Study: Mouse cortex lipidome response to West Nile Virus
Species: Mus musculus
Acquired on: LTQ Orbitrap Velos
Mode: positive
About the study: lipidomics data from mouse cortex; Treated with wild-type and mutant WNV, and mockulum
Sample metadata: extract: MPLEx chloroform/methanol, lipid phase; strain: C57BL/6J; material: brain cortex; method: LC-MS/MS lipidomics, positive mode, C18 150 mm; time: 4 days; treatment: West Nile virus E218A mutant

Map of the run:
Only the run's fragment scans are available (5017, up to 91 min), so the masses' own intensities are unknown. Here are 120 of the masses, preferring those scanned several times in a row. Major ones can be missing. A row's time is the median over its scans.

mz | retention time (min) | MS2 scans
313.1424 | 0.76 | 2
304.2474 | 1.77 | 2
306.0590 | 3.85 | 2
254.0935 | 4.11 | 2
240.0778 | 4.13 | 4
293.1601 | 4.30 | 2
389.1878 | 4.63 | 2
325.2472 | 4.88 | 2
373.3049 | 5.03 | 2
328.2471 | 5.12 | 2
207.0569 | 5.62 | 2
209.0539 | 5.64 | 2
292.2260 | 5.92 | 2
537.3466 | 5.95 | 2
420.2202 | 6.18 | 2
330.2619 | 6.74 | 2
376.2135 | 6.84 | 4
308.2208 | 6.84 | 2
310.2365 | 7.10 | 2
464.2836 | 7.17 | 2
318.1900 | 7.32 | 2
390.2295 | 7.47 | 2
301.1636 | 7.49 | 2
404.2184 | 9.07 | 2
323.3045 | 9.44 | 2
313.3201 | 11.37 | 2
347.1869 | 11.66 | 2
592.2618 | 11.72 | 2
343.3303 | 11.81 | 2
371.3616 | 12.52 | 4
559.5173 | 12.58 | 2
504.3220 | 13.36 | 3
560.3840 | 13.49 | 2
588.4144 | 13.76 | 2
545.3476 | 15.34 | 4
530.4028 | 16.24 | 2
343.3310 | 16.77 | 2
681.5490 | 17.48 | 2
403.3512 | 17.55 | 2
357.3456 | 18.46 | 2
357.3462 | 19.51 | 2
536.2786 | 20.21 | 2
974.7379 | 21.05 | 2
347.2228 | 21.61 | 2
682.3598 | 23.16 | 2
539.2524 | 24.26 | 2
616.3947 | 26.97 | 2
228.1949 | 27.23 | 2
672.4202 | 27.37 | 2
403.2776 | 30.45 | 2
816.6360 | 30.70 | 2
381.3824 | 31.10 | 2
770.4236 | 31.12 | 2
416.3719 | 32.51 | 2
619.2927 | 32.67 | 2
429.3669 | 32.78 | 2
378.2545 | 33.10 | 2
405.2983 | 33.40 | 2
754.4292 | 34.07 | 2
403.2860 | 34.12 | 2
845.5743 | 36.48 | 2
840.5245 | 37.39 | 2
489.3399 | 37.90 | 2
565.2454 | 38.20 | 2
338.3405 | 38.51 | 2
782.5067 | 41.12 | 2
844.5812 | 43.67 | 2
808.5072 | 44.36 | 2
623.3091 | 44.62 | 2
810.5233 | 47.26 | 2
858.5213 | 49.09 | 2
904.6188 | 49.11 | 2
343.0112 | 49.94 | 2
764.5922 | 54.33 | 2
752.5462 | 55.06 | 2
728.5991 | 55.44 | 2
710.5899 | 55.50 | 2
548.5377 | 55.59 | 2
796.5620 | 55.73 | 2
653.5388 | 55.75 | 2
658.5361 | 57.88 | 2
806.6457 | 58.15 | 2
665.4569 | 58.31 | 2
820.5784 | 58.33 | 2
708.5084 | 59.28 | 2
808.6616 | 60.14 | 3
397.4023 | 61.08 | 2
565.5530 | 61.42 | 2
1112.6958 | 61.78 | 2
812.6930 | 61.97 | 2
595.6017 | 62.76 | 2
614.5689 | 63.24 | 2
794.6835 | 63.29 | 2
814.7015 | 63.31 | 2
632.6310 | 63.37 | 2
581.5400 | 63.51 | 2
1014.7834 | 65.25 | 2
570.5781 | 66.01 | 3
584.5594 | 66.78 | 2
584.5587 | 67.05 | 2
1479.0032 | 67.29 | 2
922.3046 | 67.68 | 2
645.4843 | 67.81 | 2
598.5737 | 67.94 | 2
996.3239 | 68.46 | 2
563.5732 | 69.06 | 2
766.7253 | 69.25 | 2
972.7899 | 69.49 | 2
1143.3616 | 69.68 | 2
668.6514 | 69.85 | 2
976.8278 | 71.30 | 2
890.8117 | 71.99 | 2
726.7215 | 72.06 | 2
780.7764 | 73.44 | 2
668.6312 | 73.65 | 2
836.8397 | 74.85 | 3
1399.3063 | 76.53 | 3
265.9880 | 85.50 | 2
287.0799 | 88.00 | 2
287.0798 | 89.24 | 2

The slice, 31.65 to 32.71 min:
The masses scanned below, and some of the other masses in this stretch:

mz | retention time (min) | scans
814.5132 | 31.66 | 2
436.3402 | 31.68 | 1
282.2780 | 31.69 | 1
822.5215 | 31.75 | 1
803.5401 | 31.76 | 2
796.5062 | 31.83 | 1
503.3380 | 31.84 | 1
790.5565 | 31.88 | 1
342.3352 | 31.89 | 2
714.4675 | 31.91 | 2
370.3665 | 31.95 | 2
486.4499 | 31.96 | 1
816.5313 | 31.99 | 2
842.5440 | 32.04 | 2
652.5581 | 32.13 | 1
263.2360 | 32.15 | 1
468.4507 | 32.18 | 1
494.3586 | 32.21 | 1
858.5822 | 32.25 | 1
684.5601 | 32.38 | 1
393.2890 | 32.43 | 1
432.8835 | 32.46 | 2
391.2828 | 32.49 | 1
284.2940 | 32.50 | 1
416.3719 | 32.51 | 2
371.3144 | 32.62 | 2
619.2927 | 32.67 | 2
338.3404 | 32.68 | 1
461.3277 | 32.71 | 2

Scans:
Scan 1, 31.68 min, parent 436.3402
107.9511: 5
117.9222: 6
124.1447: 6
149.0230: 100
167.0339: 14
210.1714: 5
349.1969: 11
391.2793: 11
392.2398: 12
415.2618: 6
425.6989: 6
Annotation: The ion is C26H46NO4+. A better scan would help confirm this.
Ranked candidates for C26H42O4 [M+NH4]+: Dinonyl phthalate, CCCCCCCCCOC(=O)c1ccccc1C(=O)OCCCCCCCCC 13%; 2-octadecoxycarbonylbenzoic acid, CCCCCCCCCCCCCCCCCCOC(=O)c1ccccc1C(=O)O 6%; bis(2-ethylheptyl) benzene-1,2-dicarboxylate, CCCCCC(CC)COC(=O)c1ccccc1C(=O)OCC(CC)CCCCC 4%; Octyl decyl phthalate, CCCCCCCCCCOC(=O)c1ccccc1C(=O)OCCCCCCCC 4%; 2-(2-methylheptadecan-4-yloxycarbonyl)benzoic acid, CCCCCCCCCCCCCC(CC(C)C)OC(=O)c1ccccc1C(=O)O 4%; none of these 69%
Annotated peaks: 149.0230 = C8H5O3+; 167.0339 = C8H7O4+

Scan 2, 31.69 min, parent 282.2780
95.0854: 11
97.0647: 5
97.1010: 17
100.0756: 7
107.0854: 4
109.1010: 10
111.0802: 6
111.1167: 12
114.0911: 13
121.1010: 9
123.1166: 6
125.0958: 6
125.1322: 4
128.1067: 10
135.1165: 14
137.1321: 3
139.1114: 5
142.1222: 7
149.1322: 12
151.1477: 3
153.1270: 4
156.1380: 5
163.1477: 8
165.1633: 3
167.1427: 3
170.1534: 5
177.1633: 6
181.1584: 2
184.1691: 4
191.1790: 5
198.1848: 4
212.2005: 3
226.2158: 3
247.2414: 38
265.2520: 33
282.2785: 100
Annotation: A weak lead: FA 18:1 amide, C18H35NO, [M+H]+.
Annotated peaks: 95.0854 = C7H11+ (loss of C11H25NO); 97.0647 = C6H9O+ (loss of C12H27N); 97.1010 = C7H13+ (loss of C11H23NO); 100.0756 = C5H10NO+ (loss of C13H26); 107.0854 = C8H11+; 109.1010 = C8H13+ (loss of C10H23NO); 111.0802 = C7H11O+ (loss of C11H25N); 111.1167 = C8H15+ (loss of C10H21NO); 114.0911 = C6H12NO+ (loss of C12H24); 121.1010 = C9H13+; 123.1166 = C9H15+ (loss of C9H21NO); 125.0958 = C8H13O+ (loss of C10H23N); 125.1322 = C9H17+ (loss of C9H19NO); 128.1067 = C7H14NO+ (loss of C11H22); 135.1165 = C10H15+; 137.1321 = C10H17+ (loss of C8H19NO); 139.1114 = C9H15O+ (loss of C9H21N); 142.1222 = C8H16NO+ (loss of C10H20); 149.1322 = C11H17+; 151.1477 = C11H19+ (loss of C7H17NO); 153.1270 = C10H17O+ (loss of C8H19N); 156.1380 = C9H18NO+ (loss of C9H18); 165.1633 = C12H21+ (loss of C6H15NO); 167.1427 = C11H19O+ (loss of C7H17N); 170.1534 = C10H20NO+ (loss of C8H16); 181.1584 = C12H21O+ (loss of C6H15N); 184.1691 = C11H22NO+ (loss of C7H14); 198.1848 = C12H24NO+ (loss of C6H12); 212.2005 = C13H26NO+ (loss of C5H10); 226.2158 = C14H28NO+ (loss of C4H8); 247.2414 = C18H31+ (loss of H2O + NH3); 265.2520 = C18H33O+ (loss of NH3); 282.2785 = precursor

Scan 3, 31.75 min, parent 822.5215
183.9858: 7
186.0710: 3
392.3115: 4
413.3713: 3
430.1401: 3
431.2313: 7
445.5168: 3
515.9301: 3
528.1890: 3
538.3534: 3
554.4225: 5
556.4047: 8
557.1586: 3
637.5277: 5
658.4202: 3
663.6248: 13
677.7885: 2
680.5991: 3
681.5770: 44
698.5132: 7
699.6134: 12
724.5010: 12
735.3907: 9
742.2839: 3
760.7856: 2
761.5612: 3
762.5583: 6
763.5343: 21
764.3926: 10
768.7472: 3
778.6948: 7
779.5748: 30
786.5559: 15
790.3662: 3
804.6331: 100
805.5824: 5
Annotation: Best ion formula, uncertain: C45H77NO10P+. A better scan would help confirm this. Much of the strong signal is not assigned to this ion.

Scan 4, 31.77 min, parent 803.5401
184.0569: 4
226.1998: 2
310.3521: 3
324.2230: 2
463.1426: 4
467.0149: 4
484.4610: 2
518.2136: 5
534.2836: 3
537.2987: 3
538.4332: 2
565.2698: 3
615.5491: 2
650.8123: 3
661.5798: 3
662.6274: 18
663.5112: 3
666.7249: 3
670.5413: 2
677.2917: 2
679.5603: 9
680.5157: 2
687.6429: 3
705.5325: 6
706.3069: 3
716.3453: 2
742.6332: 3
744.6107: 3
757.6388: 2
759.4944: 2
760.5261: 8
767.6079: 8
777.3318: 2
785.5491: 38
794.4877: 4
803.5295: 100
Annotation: Best ion formula, uncertain: C48H76NaO8+. A better scan would help confirm this.

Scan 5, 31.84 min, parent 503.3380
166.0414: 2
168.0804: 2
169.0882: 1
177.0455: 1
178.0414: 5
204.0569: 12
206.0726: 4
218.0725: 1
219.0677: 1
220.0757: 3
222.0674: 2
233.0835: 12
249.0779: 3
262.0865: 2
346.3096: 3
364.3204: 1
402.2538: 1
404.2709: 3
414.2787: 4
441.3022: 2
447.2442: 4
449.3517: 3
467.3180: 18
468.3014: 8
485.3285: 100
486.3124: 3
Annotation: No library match. Ranked ion formulas (unconfirmed): C30H48ClN2O2+, score 0.44. Losses from the precursor: H2O to 485.3285, 2 H2O to 467.3180.

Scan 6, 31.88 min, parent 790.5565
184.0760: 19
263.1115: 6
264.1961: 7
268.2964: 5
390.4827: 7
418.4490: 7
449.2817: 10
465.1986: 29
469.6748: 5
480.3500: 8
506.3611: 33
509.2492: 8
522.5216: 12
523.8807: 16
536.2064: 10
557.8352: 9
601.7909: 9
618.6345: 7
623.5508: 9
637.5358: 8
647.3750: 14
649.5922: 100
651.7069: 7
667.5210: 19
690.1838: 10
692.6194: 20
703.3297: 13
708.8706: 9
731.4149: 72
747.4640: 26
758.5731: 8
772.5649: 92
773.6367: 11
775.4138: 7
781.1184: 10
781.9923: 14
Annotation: Best ion formula, uncertain: C42H81NO10P+.

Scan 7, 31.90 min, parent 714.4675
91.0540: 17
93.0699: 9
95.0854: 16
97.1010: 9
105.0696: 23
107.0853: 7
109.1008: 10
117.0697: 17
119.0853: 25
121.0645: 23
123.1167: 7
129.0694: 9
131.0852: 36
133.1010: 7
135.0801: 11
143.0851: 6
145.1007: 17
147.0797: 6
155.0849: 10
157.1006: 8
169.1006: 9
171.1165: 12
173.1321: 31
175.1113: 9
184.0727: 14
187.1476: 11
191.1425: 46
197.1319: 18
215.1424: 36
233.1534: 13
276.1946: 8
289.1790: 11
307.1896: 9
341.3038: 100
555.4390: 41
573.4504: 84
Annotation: Best ion formula, uncertain: C38H69NO9P+.
Annotated peaks: 91.0540 = C7H7+; 93.0699 = C7H9+; 95.0854 = C7H11+; 97.1010 = C7H13+; 105.0696 = C8H9+; 107.0853 = C8H11+; 109.1008 = C8H13+; 117.0697 = C9H9+; 119.0853 = C9H11+; 121.0645 = C8H9O+; 123.1167 = C9H15+; 129.0694 = C10H9+; 131.0852 = C10H11+; 133.1010 = C10H13+; 135.0801 = C9H11O+; 143.0851 = C11H11+; 145.1007 = C11H13+; 147.0797 = C10H11O+; 155.0849 = C12H11+; 157.1006 = C12H13+; 169.1006 = C13H13+; 171.1165 = C13H15+; 173.1321 = C13H17+; 175.1113 = C12H15O+; 184.0727 = C5H15NO4P+; 187.1476 = C14H19+; 191.1425 = C13H19O+; 197.1319 = C15H17+; 215.1424 = C15H19O+; 233.1534 = C15H21O2+; 276.1946 = C17H26NO2+; 289.1790 = C18H25O3+; 307.1896 = C18H27O4+; 341.3038 = C21H41O3+; 573.4504 = C36H61O5+ (loss of C2H8NO4P)

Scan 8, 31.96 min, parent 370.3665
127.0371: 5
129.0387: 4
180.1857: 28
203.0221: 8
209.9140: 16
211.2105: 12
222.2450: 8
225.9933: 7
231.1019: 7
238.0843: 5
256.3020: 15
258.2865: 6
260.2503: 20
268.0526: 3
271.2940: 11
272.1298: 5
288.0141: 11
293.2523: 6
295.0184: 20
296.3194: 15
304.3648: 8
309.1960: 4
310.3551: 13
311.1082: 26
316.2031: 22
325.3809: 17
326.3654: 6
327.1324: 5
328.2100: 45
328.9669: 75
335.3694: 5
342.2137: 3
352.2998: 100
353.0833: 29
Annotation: Best ion formula, uncertain: C23H48NO2+. A better scan would help confirm this.

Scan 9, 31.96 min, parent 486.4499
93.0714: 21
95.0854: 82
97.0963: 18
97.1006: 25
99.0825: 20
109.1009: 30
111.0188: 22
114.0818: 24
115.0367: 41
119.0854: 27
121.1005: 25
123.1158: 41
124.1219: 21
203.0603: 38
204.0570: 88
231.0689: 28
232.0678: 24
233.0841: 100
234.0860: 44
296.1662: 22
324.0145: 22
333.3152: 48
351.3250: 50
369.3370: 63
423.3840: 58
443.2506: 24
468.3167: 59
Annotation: Best ion formula, uncertain: C29H60NO4+.

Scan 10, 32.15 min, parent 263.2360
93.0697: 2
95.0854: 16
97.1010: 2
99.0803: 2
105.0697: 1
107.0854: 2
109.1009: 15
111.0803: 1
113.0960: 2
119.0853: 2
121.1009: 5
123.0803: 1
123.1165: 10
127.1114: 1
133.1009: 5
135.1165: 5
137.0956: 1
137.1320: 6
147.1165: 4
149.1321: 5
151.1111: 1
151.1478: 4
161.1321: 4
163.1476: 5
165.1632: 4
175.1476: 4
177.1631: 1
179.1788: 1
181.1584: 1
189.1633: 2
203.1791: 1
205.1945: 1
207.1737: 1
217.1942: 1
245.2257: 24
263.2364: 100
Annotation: The ion is C18H31O+.
Annotated peaks: 93.0697 = C7H9+ (loss of C11H22O); 95.0854 = C7H11+ (loss of C11H20O); 97.1010 = C7H13+ (loss of C11H18O); 99.0803 = C6H11O+ (loss of C12H20); 105.0697 = C8H9+ (loss of C10H22O); 107.0854 = C8H11+ (loss of C10H20O); 109.1009 = C8H13+ (loss of C10H18O); 111.0803 = C7H11O+ (loss of C11H20); 113.0960 = C7H13O+ (loss of C11H18); 119.0853 = C9H11+ (loss of C9H20O); 121.1009 = C9H13+ (loss of C9H18O); 123.1165 = C9H15+ (loss of C9H16O); 133.1009 = C10H13+ (loss of C8H18O); 135.1165 = C10H15+ (loss of C8H16O); 137.0956 = C9H13O+ (loss of C9H18); 137.1320 = C10H17+ (loss of C8H14O); 147.1165 = C11H15+ (loss of C7H16O); 149.1321 = C11H17+ (loss of C7H14O); 151.1111 = C10H15O+ (loss of C8H16); 151.1478 = C11H19+ (loss of C7H12O); 161.1321 = C12H17+ (loss of C6H14O); 163.1476 = C12H19+ (loss of C6H12O); 165.1632 = C12H21+ (loss of C6H10O); 175.1476 = C13H19+ (loss of C5H12O); 177.1631 = C13H21+ (loss of C5H10O); 179.1788 = C13H23+ (loss of C5H8O); 189.1633 = C14H21+ (loss of C4H10O); 205.1945 = C15H25+ (loss of C3H6O); 245.2257 = C18H29+ (loss of H2O); 263.2364 = precursor

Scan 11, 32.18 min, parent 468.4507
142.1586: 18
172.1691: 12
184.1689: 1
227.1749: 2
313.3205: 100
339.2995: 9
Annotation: Best ion formula, uncertain: C28H58N3O2+.
Annotated peaks: 142.1586 = C9H20N+; 172.1691 = C10H22NO+; 313.3205 = C19H41N2O+ (loss of C9H17NO); 339.2995 = C20H39N2O2+ (loss of C8H19N)

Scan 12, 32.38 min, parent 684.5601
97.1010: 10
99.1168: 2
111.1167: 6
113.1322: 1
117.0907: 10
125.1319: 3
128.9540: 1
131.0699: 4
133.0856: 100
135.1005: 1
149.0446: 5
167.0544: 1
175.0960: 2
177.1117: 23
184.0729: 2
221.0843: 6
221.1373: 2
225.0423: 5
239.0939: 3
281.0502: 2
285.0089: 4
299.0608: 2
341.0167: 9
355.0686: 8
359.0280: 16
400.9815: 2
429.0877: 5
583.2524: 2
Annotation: Tentatively CCCCCCCCCCCCCCCCCCOCCOCCOCCOCCOCCOCCOCCOCCOCCO or a related isomer (C36H74O10, [M+NH4]+).
Annotated peaks: 97.1010 = C7H13+; 111.1167 = C8H15+; 117.0907 = C6H13O2+; 149.0446 = C5H9O5+

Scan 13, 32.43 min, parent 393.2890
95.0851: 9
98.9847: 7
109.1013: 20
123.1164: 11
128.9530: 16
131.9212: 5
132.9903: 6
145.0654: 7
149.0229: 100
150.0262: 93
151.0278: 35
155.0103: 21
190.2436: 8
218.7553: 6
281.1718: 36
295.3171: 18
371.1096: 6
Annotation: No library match. No confident formula. By mass alone: 123.1164 C9H15+, 109.1013 C8H13+, 95.0851 C7H11+.

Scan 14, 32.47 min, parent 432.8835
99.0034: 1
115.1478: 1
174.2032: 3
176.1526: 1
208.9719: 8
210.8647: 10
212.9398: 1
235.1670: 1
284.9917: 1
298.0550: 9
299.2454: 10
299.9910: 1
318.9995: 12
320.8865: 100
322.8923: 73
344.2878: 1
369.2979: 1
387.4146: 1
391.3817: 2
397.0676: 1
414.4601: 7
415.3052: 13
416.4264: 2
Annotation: Reads as inorganic or metal-containing ion. A better scan would help confirm this.

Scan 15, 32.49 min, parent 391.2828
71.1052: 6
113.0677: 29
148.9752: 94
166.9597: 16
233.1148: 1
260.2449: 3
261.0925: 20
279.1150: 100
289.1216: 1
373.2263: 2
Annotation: Best ion formula, uncertain: C24H39O4+. A better scan would help confirm this. Much of the strong signal is not assigned to this ion.

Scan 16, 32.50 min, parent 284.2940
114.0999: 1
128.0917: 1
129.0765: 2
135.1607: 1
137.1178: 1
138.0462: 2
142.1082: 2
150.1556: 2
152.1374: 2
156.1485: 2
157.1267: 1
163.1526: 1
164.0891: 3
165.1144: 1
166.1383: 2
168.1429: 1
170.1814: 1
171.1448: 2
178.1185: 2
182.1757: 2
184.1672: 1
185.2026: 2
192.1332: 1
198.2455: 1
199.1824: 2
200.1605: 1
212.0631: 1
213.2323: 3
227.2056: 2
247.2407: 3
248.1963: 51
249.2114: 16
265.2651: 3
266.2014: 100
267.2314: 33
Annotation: Best ion formula, uncertain: C18H38NO+. Much of the strong signal is not assigned to this ion.

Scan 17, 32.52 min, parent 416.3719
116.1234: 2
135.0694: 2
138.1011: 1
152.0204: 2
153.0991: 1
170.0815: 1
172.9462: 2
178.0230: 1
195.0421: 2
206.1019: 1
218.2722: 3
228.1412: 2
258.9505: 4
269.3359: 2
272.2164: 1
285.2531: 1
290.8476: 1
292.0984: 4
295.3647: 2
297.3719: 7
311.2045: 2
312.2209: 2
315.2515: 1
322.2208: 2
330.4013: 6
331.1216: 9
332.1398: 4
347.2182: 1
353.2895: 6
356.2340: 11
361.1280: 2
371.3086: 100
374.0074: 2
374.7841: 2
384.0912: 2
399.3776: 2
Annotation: Best ion formula, uncertain: C24H50NO4+. A better scan would help confirm this. Much of the strong signal is not assigned to this ion.

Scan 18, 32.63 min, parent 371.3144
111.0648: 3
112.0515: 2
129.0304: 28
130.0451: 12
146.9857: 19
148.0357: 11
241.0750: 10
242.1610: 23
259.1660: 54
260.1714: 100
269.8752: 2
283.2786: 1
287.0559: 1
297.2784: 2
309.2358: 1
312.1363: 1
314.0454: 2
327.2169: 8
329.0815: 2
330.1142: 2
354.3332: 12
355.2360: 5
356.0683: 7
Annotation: The ion is C22H43O4+. A better scan would help confirm this. Much of the strong signal is not assigned to this ion.

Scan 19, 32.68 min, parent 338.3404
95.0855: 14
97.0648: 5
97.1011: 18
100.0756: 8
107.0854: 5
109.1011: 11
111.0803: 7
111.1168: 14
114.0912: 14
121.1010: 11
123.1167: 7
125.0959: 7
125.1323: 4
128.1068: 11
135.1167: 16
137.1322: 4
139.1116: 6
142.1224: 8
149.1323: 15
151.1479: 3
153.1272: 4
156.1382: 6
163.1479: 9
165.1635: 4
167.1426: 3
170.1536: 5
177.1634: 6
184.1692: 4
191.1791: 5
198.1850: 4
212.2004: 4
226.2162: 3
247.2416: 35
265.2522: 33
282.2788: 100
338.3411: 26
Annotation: Likely formula C22H43NO ([M+H]+, ion C22H44NO+).
Ranked candidates for C22H43NO [M+H]+: N-tert-butyloctadec-9-enamide, CCCCCCCCC=CCCCCCCCC(=O)NC(C)(C)C 12%; none of these 88%
Annotated peaks: 95.0855 = C7H11+; 97.0648 = C6H9O+; 97.1011 = C7H13+; 100.0756 = C5H10NO+; 107.0854 = C8H11+; 109.1011 = C8H13+; 111.0803 = C7H11O+; 111.1168 = C8H15+; 114.0912 = C6H12NO+; 121.1010 = C9H13+; 123.1167 = C9H15+; 125.0959 = C8H13O+; 125.1323 = C9H17+; 128.1068 = C7H14NO+; 135.1167 = C10H15+; 137.1322 = C10H17+; 139.1116 = C9H15O+ (loss of C13H29N); 142.1224 = C8H16NO+ (loss of C14H28); 149.1323 = C11H17+; 153.1272 = C10H17O+ (loss of C12H27N); 156.1382 = C9H18NO+ (loss of C13H26); 163.1479 = C12H19+; 170.1536 = C10H20NO+ (loss of C12H24); 177.1634 = C13H21+; 184.1692 = C11H22NO+ (loss of C11H22); 265.2522 = C18H33O+ (loss of C4H11N); 282.2788 = C18H36NO+ (loss of C4H8); 338.3411 = precursor

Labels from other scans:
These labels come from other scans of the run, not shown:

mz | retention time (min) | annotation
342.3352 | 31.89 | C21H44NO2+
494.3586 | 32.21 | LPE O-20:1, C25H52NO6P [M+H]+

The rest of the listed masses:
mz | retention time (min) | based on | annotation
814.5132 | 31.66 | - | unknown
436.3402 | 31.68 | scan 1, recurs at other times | probably C26H46NO4+ (perhaps background, or a peak's tail)
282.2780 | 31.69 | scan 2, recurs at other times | tentatively FA 18:1 amide, C18H35NO [M+H]+, usually a lab contaminant (perhaps background, or a peak's tail)
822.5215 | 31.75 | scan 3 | tentatively C45H77NO10P+ (the spectrum may be mixed)
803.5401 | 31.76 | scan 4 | tentatively C48H76NaO8+
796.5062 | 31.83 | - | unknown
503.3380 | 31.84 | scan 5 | unknown
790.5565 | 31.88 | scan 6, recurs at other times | tentatively C42H81NO10P+ (perhaps background, or a peak's tail)
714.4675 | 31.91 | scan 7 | tentatively C38H69NO9P+
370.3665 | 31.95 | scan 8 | tentatively C23H48NO2+
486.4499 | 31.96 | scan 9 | tentatively C29H60NO4+
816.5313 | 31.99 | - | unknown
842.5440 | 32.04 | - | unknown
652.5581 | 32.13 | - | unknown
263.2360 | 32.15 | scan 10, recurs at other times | C18H31O+ (perhaps background, or a peak's tail)
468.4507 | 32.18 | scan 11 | tentatively C28H58N3O2+
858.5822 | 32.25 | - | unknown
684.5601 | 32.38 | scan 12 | tentatively CCCCCCCCCCCCCCCCCCOCCOCCOCCOCCOCCOCCOCCOCCOCCO or an isomer, C36H74O10 [M+NH4]+, usually a lab contaminant
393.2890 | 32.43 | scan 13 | unknown
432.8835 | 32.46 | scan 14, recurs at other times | probably an inorganic or metal-containing ion (perhaps background, or a peak's tail)
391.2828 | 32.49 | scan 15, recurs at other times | tentatively C24H39O4+ (the spectrum may be mixed) (perhaps background, or a peak's tail)
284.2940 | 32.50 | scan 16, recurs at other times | tentatively C18H38NO+ (the spectrum may be mixed) (perhaps background, or a peak's tail)
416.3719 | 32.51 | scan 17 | tentatively C24H50NO4+ (the spectrum may be mixed)
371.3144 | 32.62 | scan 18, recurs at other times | probably C22H43O4+ (the spectrum may be mixed) (perhaps background, or a peak's tail)
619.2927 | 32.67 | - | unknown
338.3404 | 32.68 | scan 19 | probably C22H43NO [M+H]+
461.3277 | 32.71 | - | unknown